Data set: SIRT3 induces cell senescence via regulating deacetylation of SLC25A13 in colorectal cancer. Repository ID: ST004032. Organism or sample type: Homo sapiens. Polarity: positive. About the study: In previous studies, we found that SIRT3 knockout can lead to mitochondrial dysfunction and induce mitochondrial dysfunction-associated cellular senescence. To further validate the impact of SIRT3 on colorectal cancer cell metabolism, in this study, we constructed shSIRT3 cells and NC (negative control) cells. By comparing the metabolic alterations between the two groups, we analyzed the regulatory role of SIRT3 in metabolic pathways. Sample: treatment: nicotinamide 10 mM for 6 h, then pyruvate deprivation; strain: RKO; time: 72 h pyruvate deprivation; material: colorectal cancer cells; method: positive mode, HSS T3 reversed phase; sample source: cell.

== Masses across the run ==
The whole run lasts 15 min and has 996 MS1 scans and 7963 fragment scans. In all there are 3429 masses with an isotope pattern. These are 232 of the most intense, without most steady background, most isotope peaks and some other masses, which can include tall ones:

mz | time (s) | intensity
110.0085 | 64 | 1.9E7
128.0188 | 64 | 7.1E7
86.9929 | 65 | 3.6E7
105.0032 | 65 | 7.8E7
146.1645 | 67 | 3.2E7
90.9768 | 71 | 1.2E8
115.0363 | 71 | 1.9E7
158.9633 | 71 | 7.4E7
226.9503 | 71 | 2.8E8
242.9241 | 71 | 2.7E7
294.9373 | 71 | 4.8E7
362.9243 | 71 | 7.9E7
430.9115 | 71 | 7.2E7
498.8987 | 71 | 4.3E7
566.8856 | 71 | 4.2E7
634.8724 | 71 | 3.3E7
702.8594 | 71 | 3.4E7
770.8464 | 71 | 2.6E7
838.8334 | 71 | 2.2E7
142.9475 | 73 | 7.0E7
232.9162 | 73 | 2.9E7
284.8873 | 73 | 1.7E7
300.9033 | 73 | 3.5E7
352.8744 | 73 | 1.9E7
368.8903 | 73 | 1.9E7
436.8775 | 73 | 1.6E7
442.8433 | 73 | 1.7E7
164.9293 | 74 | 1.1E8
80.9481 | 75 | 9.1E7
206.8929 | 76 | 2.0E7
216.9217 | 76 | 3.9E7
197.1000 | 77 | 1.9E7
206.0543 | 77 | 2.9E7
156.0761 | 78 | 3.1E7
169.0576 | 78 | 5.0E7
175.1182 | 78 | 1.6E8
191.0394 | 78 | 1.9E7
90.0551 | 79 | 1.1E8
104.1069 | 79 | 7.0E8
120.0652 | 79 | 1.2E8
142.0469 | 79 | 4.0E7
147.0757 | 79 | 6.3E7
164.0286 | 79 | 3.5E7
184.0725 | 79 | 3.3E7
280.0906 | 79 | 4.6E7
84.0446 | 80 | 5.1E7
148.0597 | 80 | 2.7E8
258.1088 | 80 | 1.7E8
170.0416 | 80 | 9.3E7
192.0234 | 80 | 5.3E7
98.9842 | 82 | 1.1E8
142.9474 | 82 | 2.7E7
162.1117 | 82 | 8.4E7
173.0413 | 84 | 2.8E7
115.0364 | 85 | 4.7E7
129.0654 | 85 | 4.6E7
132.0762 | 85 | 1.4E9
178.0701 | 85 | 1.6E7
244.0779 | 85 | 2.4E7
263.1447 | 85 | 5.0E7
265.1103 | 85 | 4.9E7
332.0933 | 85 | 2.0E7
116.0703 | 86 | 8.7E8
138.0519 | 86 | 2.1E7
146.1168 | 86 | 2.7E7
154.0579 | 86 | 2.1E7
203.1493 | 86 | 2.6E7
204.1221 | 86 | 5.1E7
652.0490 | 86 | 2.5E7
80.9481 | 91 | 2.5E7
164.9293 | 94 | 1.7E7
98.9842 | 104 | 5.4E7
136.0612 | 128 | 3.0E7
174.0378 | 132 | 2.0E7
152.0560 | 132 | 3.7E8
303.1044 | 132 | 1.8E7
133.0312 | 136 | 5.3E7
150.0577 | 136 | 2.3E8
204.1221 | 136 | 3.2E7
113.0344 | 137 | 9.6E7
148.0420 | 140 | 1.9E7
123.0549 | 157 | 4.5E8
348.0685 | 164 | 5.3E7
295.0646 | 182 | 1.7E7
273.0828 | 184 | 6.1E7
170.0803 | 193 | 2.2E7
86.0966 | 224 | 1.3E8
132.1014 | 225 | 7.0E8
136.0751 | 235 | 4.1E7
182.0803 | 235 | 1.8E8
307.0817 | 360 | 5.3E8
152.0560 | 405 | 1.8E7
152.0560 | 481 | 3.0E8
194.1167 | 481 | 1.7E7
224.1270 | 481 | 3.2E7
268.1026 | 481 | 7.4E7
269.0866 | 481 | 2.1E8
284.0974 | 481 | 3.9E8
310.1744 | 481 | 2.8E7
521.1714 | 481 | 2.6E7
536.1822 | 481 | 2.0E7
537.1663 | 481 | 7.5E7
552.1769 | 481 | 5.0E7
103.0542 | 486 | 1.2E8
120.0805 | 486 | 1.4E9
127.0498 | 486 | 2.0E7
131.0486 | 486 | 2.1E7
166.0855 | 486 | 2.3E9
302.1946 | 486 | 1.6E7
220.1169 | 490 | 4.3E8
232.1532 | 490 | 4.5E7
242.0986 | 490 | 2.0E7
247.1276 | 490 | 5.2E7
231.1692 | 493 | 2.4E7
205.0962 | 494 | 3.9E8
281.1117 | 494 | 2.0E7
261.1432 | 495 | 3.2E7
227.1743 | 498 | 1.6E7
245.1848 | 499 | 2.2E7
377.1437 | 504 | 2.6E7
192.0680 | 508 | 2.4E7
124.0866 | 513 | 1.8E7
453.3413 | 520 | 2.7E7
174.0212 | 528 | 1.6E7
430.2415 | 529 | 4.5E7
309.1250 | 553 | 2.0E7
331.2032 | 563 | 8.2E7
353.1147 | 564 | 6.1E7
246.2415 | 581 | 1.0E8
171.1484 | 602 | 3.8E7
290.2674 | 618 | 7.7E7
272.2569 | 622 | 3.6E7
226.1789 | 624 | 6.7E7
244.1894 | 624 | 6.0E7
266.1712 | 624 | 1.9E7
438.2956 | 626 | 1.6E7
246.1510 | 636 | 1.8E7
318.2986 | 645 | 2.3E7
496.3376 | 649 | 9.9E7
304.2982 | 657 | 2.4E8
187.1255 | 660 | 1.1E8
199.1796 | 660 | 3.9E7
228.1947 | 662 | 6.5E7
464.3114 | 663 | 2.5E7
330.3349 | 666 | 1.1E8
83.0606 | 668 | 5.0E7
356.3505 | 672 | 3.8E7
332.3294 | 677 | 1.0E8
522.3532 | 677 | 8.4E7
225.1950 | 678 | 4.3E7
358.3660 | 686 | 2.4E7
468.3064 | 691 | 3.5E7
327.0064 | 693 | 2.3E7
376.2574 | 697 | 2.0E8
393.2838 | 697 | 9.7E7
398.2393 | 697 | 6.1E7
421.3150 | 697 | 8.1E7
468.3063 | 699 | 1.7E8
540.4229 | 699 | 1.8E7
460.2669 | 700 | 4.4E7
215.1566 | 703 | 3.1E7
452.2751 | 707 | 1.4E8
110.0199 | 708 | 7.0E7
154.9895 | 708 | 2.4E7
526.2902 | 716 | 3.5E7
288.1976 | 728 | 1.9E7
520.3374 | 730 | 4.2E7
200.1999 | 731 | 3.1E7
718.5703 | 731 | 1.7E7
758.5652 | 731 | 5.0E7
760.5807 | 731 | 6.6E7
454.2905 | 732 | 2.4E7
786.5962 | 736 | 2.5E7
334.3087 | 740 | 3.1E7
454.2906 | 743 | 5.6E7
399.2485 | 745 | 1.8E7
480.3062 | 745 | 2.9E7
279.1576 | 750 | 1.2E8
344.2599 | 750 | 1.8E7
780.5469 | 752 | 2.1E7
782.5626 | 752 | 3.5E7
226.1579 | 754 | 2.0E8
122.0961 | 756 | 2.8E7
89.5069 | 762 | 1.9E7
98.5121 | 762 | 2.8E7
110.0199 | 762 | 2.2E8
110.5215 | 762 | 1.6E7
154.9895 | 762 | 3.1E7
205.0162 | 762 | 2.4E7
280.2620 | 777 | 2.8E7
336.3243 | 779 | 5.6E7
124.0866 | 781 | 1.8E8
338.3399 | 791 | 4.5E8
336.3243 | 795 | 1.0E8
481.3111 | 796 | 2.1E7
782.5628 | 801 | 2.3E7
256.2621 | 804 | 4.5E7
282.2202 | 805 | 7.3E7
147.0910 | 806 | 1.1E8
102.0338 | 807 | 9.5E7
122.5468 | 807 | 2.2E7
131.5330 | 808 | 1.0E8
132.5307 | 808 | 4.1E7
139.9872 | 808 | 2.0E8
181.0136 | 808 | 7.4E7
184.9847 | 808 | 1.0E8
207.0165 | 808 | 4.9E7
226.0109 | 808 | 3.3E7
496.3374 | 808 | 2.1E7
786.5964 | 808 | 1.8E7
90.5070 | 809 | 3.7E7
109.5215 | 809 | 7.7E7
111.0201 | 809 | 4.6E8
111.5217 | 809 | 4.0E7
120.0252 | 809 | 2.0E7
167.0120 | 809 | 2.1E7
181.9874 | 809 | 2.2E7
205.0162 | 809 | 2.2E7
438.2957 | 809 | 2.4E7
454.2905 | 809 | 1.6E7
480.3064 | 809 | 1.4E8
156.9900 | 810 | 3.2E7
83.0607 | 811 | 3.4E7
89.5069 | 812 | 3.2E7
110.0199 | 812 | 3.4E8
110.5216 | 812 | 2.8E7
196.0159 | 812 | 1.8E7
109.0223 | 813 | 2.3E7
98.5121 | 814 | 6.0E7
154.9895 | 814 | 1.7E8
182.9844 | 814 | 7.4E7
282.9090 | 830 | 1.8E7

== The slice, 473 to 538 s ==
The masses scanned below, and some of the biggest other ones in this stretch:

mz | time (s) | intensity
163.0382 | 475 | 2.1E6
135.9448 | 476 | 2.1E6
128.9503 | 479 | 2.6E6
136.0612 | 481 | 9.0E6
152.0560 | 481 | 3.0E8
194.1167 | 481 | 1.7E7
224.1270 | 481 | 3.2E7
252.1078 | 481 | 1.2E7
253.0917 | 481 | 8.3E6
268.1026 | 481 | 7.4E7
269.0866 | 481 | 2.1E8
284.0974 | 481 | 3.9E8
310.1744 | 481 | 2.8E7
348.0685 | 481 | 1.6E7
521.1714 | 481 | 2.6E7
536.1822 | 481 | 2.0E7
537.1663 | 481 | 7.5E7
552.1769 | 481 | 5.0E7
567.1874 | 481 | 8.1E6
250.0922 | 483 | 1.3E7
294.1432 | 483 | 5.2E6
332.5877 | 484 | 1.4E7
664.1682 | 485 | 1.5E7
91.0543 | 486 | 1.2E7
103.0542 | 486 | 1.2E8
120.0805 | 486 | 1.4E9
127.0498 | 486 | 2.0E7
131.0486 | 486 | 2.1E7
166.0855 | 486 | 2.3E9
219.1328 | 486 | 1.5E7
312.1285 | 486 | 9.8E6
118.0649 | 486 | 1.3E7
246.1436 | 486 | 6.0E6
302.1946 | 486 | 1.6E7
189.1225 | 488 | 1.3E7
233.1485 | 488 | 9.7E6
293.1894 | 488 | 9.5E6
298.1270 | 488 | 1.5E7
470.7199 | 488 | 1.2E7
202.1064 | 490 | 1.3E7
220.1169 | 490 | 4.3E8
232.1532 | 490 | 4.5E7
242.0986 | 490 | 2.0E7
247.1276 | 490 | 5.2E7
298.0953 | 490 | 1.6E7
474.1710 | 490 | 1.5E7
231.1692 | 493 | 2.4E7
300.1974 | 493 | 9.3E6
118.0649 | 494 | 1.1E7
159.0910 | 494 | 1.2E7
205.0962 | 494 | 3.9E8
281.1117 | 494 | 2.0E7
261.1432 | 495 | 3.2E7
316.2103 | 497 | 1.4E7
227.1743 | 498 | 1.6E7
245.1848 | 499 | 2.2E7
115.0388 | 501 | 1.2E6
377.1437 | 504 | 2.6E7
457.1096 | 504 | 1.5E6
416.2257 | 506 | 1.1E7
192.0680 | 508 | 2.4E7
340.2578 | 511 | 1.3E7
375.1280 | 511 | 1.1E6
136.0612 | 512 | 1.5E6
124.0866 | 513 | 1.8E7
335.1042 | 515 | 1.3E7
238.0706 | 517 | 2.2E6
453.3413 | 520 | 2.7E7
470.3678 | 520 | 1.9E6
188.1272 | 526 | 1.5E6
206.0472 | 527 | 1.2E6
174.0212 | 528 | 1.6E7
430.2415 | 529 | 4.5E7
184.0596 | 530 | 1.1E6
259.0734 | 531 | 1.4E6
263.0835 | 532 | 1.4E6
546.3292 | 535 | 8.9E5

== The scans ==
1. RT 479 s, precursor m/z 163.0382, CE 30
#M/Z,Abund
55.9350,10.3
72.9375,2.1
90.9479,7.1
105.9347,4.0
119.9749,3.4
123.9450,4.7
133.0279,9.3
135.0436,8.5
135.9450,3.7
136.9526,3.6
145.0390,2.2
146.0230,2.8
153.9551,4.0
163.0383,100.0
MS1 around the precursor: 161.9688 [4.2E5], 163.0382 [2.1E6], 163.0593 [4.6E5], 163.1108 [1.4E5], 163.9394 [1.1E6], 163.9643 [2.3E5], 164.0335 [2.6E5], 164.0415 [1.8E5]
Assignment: The ion is C9H7O3+.

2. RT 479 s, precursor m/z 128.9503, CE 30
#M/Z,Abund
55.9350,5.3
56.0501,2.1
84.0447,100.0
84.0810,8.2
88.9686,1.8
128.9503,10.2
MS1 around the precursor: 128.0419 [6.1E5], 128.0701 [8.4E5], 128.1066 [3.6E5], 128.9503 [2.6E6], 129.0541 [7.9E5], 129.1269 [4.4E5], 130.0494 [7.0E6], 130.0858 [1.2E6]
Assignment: Tentative composition C2H3Cl2O2+. This spectrum alone may not be enough to confirm it. Much of the strong signal is not assigned to this ion.

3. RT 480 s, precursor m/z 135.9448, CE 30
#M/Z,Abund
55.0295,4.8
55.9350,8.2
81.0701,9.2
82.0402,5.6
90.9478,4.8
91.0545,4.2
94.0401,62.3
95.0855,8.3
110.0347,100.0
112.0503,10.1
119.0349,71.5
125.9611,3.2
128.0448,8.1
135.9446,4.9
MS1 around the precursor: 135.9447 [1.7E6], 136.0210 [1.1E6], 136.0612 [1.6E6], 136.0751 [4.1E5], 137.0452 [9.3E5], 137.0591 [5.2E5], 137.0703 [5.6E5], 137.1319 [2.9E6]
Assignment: Reads as inorganic or metal-containing ion. A better scan would help confirm this. The spectrum may be mixed.

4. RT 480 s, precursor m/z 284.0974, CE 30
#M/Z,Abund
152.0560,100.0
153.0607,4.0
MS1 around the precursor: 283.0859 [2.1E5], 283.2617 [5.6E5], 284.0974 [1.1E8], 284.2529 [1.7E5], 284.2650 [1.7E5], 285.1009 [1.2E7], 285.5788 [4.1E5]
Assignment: [M+H]+ of C10H13N5O5; a weak lead is Guanosine, Nc1nc2c(ncn2C2OC(CO)C(O)C2O)c(=O)[nH]1 or something close to it. Likely class: Purine nucleosides.
Peak assignments:
m/z 152.0560 C5H6N5O+
Candidates for C10H13N5O5 [M+H]+, with the chance of each:
Guanosine, Nc1nc2c(ncn2C2OC(CO)C(O)C2O)c(=O)[nH]1, p=12%
Nc1c2ncn(C3OC(CO)C(O)C3O)c2nc[n+]1[O-], p=5%
Crotonoside, Nc1nc(O)nc2c1ncn2C1OC(CO)C(O)C1O, p=3%
something else, p=80%

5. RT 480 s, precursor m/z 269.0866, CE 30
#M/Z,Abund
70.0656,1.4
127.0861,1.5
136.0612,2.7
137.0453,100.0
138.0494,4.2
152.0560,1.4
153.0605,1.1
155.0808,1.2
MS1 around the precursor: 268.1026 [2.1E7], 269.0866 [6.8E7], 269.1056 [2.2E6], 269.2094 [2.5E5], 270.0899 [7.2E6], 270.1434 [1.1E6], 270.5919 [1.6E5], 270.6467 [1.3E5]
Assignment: Best structure, with high confidence: Inosine, O=c1nc[nH]c2c1ncn2C1OC(CO)C(O)C1O (C10H12N4O5, [M+H]+). Likely class: Purine nucleosides.
Peak assignments:
m/z 137.0453 C5H5N4O+ (*n1cnc2c(=O)nc[nH]c21)
Candidates for C10H12N4O5 [M+H]+, with the chance of each:
Inosine, O=c1nc[nH]c2c1ncn2C1OC(CO)C(O)C1O, p=91%
something else, p=9%

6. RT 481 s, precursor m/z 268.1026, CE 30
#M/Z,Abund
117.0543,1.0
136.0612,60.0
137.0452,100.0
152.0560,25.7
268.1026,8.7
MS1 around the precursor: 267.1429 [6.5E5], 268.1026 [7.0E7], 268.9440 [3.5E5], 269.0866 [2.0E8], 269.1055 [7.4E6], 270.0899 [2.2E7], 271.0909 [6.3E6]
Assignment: Tentatively Adenosine, Nc1ncnc2c1ncn2C1OC(CO)C(O)C1O (C10H13N5O4, [M+H]+). Likely class: Purine nucleosides.
Peak assignments:
m/z 136.0612 C5H6N5+
m/z 137.0452 C5H5N4O+
m/z 152.0560 C5H6N5O+
m/z 268.1026 C10H14N5O4+ (precursor)
Candidates for C10H13N5O4 [M+H]+, with the chance of each:
Adenosine, Nc1ncnc2c1ncn2C1OC(CO)C(O)C1O, p=64%
2'-Deoxyguanosine, N=c1nc(O)c2ncn(C3CC(O)C(CO)O3)c2[nH]1, p=3%
something else, p=33%

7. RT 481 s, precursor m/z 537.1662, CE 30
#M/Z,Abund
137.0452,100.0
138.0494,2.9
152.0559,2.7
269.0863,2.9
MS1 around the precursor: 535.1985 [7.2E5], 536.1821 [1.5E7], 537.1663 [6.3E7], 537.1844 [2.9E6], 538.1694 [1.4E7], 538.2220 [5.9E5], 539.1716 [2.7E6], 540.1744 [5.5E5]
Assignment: Comes out with scan 5, and the two masses fit one molecule, C10H12N4O5, as [M+H]+ there and [2M+H]+ here. The ion is then C20H25N8O10+.

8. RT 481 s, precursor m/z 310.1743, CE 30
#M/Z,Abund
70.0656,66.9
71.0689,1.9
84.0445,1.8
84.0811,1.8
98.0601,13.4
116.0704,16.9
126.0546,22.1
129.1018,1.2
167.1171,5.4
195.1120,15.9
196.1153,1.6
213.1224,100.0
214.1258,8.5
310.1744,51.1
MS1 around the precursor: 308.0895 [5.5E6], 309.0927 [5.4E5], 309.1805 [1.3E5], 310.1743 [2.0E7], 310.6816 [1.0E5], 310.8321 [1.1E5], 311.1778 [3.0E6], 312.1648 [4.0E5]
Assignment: Likely Pro-Pro-Pro, O=C(O)C1CCCN1C(=O)C1CCCN1C(=O)C1CCCN1 or a close isomer (C15H23N3O4, [M+H]+). Likely class: Polypeptides.
Peak assignments:
m/z 70.0656 C4H8N+
m/z 98.0601 C5H8NO+
m/z 116.0704 C5H10NO2+
m/z 126.0546 C6H8NO2+
m/z 167.1171 C9H15N2O+
m/z 195.1120 C10H15N2O2+
m/z 213.1224 C10H17N2O3+ (C5H7NO lost)
m/z 310.1744 C15H24N3O4+ (precursor)

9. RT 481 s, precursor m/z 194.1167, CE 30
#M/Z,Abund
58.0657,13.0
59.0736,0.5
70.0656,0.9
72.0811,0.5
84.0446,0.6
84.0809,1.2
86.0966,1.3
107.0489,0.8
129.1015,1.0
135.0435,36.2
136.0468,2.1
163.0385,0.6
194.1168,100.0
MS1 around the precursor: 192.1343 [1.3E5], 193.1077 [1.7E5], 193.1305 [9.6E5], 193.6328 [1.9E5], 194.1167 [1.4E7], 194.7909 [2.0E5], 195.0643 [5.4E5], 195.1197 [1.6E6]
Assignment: [M]+ of C11H16NO2; a weak lead is (4-carboxyphenyl)methyl-trimethylazanium, C[N+](C)(C)Cc1ccc(C(=O)O)cc1 or something close to it.
Peak assignments:
m/z 58.0657 C3H8N+
m/z 135.0435 C8H7O2+ (C3H9N lost)
m/z 194.1168 C11H16NO2+ (precursor)
Candidates for C11H16NO2 [M]+, with the chance of each:
(4-carboxyphenyl)methyl-trimethylazanium, C[N+](C)(C)Cc1ccc(C(=O)O)cc1, p=47%
(3-carboxyphenyl)methyl-trimethylazanium, C[N+](C)(C)Cc1cccc(C(=O)O)c1, p=6%
something else, p=47%

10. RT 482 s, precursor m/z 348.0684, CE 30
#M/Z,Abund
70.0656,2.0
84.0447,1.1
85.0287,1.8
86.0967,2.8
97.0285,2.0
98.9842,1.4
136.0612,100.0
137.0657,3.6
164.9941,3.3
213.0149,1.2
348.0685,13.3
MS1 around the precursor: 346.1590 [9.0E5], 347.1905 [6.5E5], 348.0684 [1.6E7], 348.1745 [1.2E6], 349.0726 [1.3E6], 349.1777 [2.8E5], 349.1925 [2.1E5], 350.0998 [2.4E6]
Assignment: adenosine 5'-monophosphate, C10H14N5O7P, [M+H]+, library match (level 2). SMILES n1(C2OC(COP(=O)(O)O)C(O)C2O)cnc2c(N)ncnc21 Alternative with the same formula: 3'-AMP (Nc1ncnc2c1ncn2C1OC(CO)C(OP(=O)(O)O)C1O). Compound class: Nucleosides, nucleotides, and analogues > Purine nucleotides.
Peak assignments:
m/z 97.0285 C5H5O2+
m/z 348.0685 C10H15N5O7P+ (precursor)

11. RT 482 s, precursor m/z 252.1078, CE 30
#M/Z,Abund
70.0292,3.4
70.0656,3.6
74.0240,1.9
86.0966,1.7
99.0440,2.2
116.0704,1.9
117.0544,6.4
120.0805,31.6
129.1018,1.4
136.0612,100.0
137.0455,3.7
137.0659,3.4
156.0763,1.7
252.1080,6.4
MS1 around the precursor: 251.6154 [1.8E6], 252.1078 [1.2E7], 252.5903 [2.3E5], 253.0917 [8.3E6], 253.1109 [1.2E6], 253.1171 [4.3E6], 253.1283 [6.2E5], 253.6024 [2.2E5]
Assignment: Tentatively Deoxyadenosine, Nc1ncnc2c1ncn2C1CC(O)C(CO)O1 (C10H13N5O3, [M+H]+).
Peak assignments:
m/z 117.0544 C5H9O3+
m/z 120.0805 C8H10N+
m/z 136.0612 C5H6N5+
m/z 252.1080 C10H14N5O3+ (precursor)
Candidates for C10H13N5O3 [M+H]+, with the chance of each:
Deoxyadenosine, Nc1ncnc2c1ncn2C1CC(O)C(CO)O1, p=57%
5'-deoxyadenosine, CC1OC(n2cnc3c(N)ncnc32)C(O)C1O, p=4%
cordycepin, Nc1ncnc2c1ncn2C1OC(CO)CC1O, p=4%
something else, p=35%

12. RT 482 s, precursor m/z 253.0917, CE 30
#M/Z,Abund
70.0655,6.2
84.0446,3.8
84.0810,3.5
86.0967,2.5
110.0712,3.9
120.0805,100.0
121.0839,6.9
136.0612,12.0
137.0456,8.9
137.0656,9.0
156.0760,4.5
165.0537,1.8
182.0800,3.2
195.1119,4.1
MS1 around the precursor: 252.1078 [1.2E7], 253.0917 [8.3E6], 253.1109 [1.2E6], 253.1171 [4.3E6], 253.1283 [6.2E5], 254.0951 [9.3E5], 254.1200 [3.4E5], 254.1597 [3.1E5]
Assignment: C10H13N4O4+; most likely C10H12N4O4 as [M+H]+. No structure assigned. Likely class: Purine nucleosides.
Peak assignments:
m/z 70.0655 C4H8N+
m/z 120.0805 C8H10N+
m/z 136.0612 C4H10NO4+
m/z 137.0456 C5H5N4O+
m/z 156.0760 C6H10N3O2+ (C4H3NO2 lost)

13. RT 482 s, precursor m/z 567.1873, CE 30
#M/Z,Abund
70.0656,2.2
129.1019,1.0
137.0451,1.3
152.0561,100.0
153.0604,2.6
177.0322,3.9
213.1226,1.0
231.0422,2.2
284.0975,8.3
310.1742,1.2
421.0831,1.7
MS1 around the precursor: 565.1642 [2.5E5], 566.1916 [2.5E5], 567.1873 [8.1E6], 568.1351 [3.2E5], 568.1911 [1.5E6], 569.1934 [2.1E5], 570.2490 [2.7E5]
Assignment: Elutes with scan 4, and the two masses fit one molecule, C10H13N5O5, as [M+H]+ there and [2M+H]+ here. So this ion is probably C20H27N10O10+.
Peak assignments:
m/z 284.0975 C9H18NO9+
Candidates for C10H13N5O5 [2M+H]+, with the chance of each:
Guanosine, Nc1nc2c(ncn2C2OC(CO)C(O)C2O)c(=O)[nH]1, p=26%
Crotonoside, Nc1nc(O)nc2c1ncn2C1OC(CO)C(O)C1O, p=5%
9-pentofuranosyl-9H-purin-6-amine 1-oxide, N=c1c2ncn(C3OC(CO)C(O)C3O)c2ncn1O, p=4%
something else, p=65%

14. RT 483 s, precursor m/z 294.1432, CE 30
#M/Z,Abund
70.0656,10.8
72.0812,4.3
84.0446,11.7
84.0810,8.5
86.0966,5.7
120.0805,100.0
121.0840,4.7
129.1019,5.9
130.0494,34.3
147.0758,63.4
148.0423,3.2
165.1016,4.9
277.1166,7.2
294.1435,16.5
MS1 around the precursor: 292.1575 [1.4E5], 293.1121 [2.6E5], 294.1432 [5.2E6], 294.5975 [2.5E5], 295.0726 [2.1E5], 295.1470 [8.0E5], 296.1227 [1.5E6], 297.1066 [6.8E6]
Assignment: Formula C14H19N3O4, ion [M+H]+. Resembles Phe-Gln (C(c1ccccc1)C(N)C(=O)NC(CCC(N)=O)C(=O)O) but not peak for peak; possibly an isomer. (Organic acids and derivatives / Carboxylic acids and derivatives).
Peak assignments:
m/z 84.0446 C4H6NO+
m/z 84.0810 C5H10N+
m/z 86.0966 C5H12N+
m/z 120.0805 C8H10N+
m/z 129.1019 C6H13N2O+
m/z 130.0494 C5H8NO3+
m/z 147.0758 C5H11N2O3+
m/z 165.1016 C9H13N2O+
m/z 294.1435 C14H20N3O4+ (precursor)

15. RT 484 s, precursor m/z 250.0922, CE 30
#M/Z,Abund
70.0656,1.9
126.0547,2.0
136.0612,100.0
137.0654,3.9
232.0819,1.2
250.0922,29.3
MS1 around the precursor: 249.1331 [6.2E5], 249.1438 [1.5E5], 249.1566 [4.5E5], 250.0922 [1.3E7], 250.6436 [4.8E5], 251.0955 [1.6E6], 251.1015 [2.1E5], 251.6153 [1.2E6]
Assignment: The ion is C10H12N5O3+.
Peak assignments:
m/z 136.0612 C5H6N5+
m/z 250.0922 C10H12N5O3+ (precursor)

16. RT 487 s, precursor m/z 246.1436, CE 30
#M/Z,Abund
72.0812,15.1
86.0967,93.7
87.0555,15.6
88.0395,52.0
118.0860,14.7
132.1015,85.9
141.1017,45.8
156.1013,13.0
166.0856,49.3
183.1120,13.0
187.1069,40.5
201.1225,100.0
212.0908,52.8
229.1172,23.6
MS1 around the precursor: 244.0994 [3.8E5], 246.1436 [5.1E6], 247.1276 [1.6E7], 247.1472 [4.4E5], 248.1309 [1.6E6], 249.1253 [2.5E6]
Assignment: C10H20N3O4+; most likely C10H19N3O4 as [M+H]+. No structure assigned. Likely class: Carboxylic acids and derivatives.
Peak assignments:
m/z 72.0812 C4H10N+
m/z 86.0967 C5H12N+
m/z 87.0555 C3H7N2O+
m/z 88.0395 C3H6NO2+
m/z 118.0860 C5H12NO2+
m/z 132.1015 C6H14NO2+
m/z 141.1017 C7H13N2O+
m/z 156.1013 C8H14NO2+ (C2H6N2O2 lost)
m/z 166.0856 C9H12NO2+
m/z 183.1120 C9H15N2O2+ (CH5NO2 lost)
m/z 187.1069 C8H15N2O3+ (C2H5NO lost)
m/z 201.1225 C9H17N2O3+ (CH3NO lost)
m/z 229.1172 C10H17N2O4+ (NH3 lost)
Candidates for C10H19N3O4 [M+H]+, with the chance of each:
Asn-Leu, CC(C)CC(NC(=O)C(N)CC(N)=O)C(=O)O, p=12%
Asparaginyl-Isoleucine, CCC(C)C(NC(=O)C(N)CC(N)=O)C(=O)O, p=4%
something else, p=84%

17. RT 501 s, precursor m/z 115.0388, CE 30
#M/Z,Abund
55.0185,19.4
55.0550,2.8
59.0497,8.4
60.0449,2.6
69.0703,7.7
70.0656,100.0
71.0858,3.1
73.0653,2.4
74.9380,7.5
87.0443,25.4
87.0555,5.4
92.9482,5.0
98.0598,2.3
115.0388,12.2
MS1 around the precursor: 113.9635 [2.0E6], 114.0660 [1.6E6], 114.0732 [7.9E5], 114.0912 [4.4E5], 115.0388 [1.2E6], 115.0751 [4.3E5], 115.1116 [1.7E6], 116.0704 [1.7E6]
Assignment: Small ions: 87.0443 C4H7O2+. The spectrum may be mixed.

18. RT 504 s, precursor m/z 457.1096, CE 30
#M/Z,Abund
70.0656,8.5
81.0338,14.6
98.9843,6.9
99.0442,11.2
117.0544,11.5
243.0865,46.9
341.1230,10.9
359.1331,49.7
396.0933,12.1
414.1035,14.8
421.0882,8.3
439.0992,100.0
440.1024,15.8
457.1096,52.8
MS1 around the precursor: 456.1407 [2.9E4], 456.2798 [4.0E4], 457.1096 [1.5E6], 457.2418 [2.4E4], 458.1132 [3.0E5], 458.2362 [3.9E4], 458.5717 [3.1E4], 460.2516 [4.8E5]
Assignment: [M+H]+ of C17H21N4O9P, probably flavin mononucleotide, Cc1cc2nc3c(O)nc(=O)nc-3n(CC(O)C(O)C(O)COP(=O)(O)O)c2cc1C.

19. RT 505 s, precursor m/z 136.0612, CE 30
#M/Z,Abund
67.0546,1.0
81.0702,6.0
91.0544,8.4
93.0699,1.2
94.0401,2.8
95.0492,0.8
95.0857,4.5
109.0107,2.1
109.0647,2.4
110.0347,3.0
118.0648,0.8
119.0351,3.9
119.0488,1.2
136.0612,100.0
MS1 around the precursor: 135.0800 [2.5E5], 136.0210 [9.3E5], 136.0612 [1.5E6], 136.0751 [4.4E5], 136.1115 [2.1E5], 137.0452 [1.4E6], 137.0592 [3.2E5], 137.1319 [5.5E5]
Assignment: The ion is C5H6N5+. The spectrum may be mixed.

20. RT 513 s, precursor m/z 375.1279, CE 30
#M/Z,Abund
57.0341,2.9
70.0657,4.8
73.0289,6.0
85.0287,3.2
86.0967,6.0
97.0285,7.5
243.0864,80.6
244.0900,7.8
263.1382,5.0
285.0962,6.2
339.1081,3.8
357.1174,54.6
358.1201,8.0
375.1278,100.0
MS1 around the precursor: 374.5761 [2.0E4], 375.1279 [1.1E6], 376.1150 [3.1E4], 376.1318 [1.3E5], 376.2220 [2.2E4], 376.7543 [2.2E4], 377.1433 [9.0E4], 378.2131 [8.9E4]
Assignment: C17H19N4O6+; most likely C17H18N4O6 as [M+H]+. No structure assigned. Likely class: Pteridines and derivatives.
Peak assignments:
m/z 70.0657 C4H8N+
m/z 73.0289 C3H5O2+
m/z 85.0287 C4H5O2+
m/z 86.0967 C5H12N+
m/z 97.0285 C5H5O2+
m/z 263.1382 C14H19N2O3+
m/z 339.1081 C17H15N4O4+ (2 H2O lost)
m/z 375.1278 C17H19N4O6+ (precursor)
Candidates for C17H18N4O6 [M+H]+, with the chance of each:
Vitamin B2 aldehyde, Cc1cc2nc3c(=O)[nH]c(=O)nc-3n(CC(O)C(O)C(O)C=O)c2cc1C, p=23%
Cc1cc2nc3c(=O)[nH]c(=O)nc-3n(CC3OC(O)C(O)C3O)c2cc1C, p=13%
something else, p=64%

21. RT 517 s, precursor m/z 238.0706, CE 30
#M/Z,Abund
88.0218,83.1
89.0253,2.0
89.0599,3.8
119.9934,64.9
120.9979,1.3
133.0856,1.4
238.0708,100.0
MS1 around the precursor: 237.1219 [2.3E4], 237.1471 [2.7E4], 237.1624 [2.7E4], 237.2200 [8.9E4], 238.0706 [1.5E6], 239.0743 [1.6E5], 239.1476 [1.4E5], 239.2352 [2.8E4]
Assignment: Tentative composition C12H16NS2+.
Peak assignments:
m/z 88.0218 C3H6NS+
m/z 119.9934 C3H6NS2+
m/z 238.0708 C12H16NS2+ (precursor)
Candidates for C12H17NOS2 [M+H-H2O]+, with the chance of each:
CC(SC(=S)N(C)C)C(O)c1ccccc1 (in silico), p=7%
CN(C)C(=S)SCC(C)(O)c1ccccc1 (in silico), p=4%
something else, p=89%

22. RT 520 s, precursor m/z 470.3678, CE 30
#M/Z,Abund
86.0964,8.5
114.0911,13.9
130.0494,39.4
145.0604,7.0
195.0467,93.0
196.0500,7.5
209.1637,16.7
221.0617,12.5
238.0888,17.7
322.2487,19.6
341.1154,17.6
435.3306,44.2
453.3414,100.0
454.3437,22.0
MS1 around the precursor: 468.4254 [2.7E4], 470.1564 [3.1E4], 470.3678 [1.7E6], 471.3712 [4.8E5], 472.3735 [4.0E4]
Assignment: The ion is C24H48N5O4+. Another ion of the same compound would help confirm this.

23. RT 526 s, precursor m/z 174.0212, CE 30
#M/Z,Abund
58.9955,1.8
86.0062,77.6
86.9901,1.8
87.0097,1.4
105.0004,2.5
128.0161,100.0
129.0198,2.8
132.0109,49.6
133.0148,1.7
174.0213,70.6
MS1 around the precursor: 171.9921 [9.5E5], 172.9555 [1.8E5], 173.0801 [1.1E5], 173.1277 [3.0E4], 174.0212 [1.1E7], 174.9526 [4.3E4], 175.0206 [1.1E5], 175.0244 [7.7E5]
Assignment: C6H8NO3S+; most likely C6H7NO3S as [M+H]+. No structure assigned.
Peak assignments:
m/z 86.0062 C3H4NS+ (C3H4O3 lost)
m/z 128.0161 C5H6NOS+ (CH2O2 lost)
m/z 132.0109 C4H6NO2S+ (C2H2O lost)
m/z 174.0213 C6H8NO3S+ (precursor)
Candidates for C6H7NO3S [M+H]+, with the chance of each:
CC(=O)C1=NC(C(=O)O)CS1 (in silico), p=21%
7-oxo-4-thia-1-azabicyclo[3.2.0]heptane-2-carboxylic acid, O=C(O)C1CSC2CC(=O)N21, p=7%
something else, p=72%

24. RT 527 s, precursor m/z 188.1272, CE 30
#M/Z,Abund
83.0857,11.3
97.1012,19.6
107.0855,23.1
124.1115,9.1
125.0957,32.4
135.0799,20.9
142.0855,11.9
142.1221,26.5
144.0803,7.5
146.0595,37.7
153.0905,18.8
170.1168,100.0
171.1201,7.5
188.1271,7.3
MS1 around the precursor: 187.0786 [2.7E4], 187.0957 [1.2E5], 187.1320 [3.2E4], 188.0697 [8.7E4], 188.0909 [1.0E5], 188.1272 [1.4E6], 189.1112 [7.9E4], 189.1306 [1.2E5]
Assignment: C9H18NO3+; most likely C9H17NO3 as [M+H]+. No structure assigned.
Peak assignments:
m/z 83.0857 C6H11+
m/z 97.1012 C7H13+ (C2H5NO3 lost)
m/z 107.0855 C8H11+
m/z 124.1115 C8H14N+ (CH2O2 + H2O lost)
m/z 125.0957 C8H13O+ (CH5NO2 lost)
m/z 135.0799 C9H11O+ (2 H2O + NH3 lost)
m/z 142.0855 C7H12NO2+ (C2H6O lost)
m/z 142.1221 C8H16NO+ (CH2O2 lost)
m/z 153.0905 C9H13O2+ (H2O + NH3 lost)
m/z 170.1168 C9H16NO2+ (H2O lost)
m/z 188.1271 C9H18NO3+ (precursor)

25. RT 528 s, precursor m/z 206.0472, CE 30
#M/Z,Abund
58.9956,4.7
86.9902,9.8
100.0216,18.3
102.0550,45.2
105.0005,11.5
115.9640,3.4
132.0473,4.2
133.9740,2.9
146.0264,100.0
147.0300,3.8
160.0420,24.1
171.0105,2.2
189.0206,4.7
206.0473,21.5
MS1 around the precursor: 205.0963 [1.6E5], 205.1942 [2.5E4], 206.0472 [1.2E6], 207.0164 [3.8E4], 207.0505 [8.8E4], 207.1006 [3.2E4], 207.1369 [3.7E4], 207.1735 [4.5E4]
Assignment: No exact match. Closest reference: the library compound, CC(NC(CCS)C(=O)O)C(=O)O ([M+H]+ 208.0638), shifted by -2.0157 (-H2). That gives C7H11NO4S ([M+H]+). Probably two fewer hydrogens (one more ring or double bond); the site is not known. The formula is firmer than the structure.
Peak assignments:
m/z 58.9956 C2H3S+
m/z 86.9902 C3H3OS+
m/z 100.0216 C4H6NS+
m/z 102.0550 C4H8NO2+
m/z 105.0005 C3H5O2S+
m/z 146.0264 C5H8NO2S+ (C2H4O2 lost)
m/z 160.0420 C6H10NO2S+ (CH2O2 lost)
m/z 206.0473 C7H12NO4S+ (precursor)

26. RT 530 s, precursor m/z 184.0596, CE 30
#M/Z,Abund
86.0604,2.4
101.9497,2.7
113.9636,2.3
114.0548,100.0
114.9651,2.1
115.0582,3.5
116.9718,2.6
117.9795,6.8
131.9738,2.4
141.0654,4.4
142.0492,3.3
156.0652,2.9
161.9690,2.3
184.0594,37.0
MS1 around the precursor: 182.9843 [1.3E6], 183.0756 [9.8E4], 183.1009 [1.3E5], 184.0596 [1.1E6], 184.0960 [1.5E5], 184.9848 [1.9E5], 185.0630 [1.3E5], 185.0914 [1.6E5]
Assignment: The ion is C8H10NO4+.
Peak assignments:
m/z 114.0548 C5H8NO2+ (C3H2O2 lost)
m/z 184.0594 C8H10NO4+ (precursor)

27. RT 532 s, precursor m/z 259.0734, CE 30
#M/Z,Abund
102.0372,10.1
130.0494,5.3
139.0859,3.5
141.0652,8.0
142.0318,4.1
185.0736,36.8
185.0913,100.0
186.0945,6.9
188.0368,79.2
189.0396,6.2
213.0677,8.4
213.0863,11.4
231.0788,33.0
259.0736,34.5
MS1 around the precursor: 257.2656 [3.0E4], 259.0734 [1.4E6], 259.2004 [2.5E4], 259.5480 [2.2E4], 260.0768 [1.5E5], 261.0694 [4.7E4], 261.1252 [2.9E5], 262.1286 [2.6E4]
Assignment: Tentative composition C10H15N2O4S+.
Peak assignments:
m/z 102.0372 C4H8NS+
m/z 130.0494 C5H8NO3+
m/z 141.0652 C6H9N2O2+
m/z 142.0318 C6H8NOS+
m/z 185.0736 C8H13N2OS+ (C2H2O3 lost)
m/z 185.0913 C8H13N2O3+ (C2H2OS lost)
m/z 188.0368 C7H10NO3S+ (C3H5NO lost)
m/z 213.0863 C9H13N2O4+ (CH2S lost)
m/z 231.0788 C9H15N2O3S+ (CO lost)
m/z 259.0736 C10H15N2O4S+ (precursor)

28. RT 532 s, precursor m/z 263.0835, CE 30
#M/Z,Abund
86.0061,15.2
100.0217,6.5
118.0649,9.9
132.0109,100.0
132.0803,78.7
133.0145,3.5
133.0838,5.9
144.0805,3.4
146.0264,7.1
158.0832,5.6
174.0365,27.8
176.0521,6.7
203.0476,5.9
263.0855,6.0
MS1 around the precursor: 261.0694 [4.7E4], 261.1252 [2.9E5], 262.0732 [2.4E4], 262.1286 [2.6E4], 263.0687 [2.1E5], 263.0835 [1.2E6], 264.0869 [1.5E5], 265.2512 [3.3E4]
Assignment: The ion is C13H15N2O2S+. Likely class: Carboxylic acids and derivatives.
Peak assignments:
m/z 86.0061 C3H4NS+
m/z 100.0217 C4H6NS+
m/z 118.0649 C8H8N+
m/z 132.0109 C4H6NO2S+
m/z 132.0803 C9H10N+
m/z 146.0264 C5H8NO2S+
m/z 174.0365 C10H8NS+ (C3H7NO2 lost)
m/z 176.0521 C10H10NS+ (C3H5NO2 lost)
m/z 263.0855 C13H15N2O2S+ (precursor)

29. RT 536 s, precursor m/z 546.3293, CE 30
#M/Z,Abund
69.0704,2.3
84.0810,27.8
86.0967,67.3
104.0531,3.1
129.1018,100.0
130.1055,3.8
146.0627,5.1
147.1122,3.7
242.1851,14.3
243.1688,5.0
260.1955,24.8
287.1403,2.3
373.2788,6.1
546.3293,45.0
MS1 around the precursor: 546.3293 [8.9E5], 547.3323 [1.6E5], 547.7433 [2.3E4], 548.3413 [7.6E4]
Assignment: Small ions: 129.1018 C6H13N2O+, 86.0967 C5H12N+, 84.0810 C5H10N+.

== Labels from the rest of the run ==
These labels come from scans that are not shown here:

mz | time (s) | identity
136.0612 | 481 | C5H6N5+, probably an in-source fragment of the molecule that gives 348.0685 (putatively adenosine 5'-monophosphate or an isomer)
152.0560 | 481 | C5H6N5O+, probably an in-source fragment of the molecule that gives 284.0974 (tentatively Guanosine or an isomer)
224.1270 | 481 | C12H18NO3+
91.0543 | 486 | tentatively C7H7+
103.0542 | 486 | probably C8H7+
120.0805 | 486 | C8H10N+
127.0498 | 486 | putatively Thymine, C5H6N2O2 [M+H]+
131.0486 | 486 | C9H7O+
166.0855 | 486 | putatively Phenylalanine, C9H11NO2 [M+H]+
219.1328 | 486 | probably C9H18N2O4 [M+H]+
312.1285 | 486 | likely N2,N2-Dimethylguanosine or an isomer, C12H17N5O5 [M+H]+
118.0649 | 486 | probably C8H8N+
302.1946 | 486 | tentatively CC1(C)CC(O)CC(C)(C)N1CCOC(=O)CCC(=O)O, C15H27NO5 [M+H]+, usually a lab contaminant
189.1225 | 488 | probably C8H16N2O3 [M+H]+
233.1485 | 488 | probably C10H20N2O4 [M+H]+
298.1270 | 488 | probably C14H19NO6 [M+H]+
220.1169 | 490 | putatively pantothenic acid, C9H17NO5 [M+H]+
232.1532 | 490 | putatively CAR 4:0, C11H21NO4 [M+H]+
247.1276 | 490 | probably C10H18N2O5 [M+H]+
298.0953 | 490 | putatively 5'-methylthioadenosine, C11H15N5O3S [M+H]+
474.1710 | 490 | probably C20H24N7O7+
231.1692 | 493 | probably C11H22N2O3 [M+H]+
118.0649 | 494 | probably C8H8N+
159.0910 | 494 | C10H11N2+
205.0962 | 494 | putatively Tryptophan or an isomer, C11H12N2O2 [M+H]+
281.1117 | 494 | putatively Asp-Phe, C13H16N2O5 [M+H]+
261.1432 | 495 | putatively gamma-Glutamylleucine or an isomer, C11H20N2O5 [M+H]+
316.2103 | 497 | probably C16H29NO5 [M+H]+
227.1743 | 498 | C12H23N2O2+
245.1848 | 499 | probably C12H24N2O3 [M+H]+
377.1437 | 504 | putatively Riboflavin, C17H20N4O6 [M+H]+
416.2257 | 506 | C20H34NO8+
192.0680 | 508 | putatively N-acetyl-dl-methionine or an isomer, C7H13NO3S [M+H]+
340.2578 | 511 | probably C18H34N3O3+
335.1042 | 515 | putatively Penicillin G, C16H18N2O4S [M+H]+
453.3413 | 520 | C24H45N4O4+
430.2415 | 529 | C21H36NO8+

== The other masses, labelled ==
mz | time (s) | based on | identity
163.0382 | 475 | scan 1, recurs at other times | probably C9H7O3+ (perhaps background, or a peak's tail)
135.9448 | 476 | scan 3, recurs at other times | probably an inorganic or metal-containing ion (perhaps background, or a peak's tail)
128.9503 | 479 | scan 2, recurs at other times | tentatively C2H3Cl2O2+ (the spectrum may be mixed) (perhaps background, or a peak's tail)
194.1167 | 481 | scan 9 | tentatively (4-carboxyphenyl)methyl-trimethylazanium or an isomer, C11H16NO2 [M]+, usually a lab contaminant
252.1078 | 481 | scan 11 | tentatively Deoxyadenosine, C10H13N5O3 [M+H]+
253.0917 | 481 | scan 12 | probably C10H12N4O4 [M+H]+
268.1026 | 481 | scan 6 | tentatively Adenosine, C10H13N5O4 [M+H]+
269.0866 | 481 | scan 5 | Inosine, C10H12N4O5 [M+H]+
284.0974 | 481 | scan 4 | tentatively Guanosine or an isomer, C10H13N5O5 [M+H]+
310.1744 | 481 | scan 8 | likely Pro-Pro-Pro or an isomer, C15H23N3O4 [M+H]+
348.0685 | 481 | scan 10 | putatively adenosine 5'-monophosphate or an isomer, C10H14N5O7P [M+H]+
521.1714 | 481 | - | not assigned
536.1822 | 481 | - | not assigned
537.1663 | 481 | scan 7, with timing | probably [2M+H]+ of the molecule that gives 269.0866 (Inosine)
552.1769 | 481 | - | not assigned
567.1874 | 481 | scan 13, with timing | probably [2M+H]+ of the molecule that gives 284.0974 (tentatively Guanosine or an isomer)
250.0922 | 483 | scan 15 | C10H12N5O3+
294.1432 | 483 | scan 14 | tentatively Phe-Gln or an isomer, C14H19N3O4 [M+H]+
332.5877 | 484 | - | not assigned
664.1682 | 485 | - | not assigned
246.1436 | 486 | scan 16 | probably C10H19N3O4 [M+H]+
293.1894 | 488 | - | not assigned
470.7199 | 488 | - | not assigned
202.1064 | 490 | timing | probably [M+H-H2O]+ of the molecule that gives 220.1169 (putatively pantothenic acid)
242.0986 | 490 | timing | probably [M+Na]+ of the molecule that gives 220.1169 (putatively pantothenic acid)
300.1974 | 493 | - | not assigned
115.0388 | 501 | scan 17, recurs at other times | not assigned (perhaps background, or a peak's tail)
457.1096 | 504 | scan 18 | likely flavin mononucleotide, C17H21N4O9P [M+H]+
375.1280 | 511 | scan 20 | probably C17H18N4O6 [M+H]+
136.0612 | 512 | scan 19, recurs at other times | probably C5H6N5+ (the spectrum may be mixed) (perhaps background, or a peak's tail)
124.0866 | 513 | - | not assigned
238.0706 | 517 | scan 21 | tentatively C12H16NS2+
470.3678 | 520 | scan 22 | probably C24H48N5O4+
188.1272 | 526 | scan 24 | probably C9H17NO3 [M+H]+
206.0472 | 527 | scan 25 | probably C7H11NO4S [M+H]+
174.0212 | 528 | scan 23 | probably C6H7NO3S [M+H]+
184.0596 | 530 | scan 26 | C8H10NO4+
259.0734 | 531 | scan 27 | tentatively C10H15N2O4S+
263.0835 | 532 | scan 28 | C13H15N2O2S+
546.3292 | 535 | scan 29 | not assigned

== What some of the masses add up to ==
- At 481 s, 2 masses probably come from one molecule, Inosine (C10H12N4O5): 269.0866 [M+H]+ and 537.1663 [2M+H]+.
- At 481 s, 2 masses probably come from one molecule, putatively adenosine 5'-monophosphate or an isomer (C10H14N5O7P): 348.0685 [M+H]+ and 136.0612 fragment.
- At 481 s, 3 masses probably come from one molecule, tentatively Guanosine or an isomer (C10H13N5O5): 284.0974 [M+H]+, 567.1874 [2M+H]+ and 152.0560 fragment.
- At 490 s, 3 masses probably come from one molecule, putatively pantothenic acid (C9H17NO5): 220.1169 [M+H]+, 242.0986 [M+Na]+ and 202.1064 [M+H-H2O]+.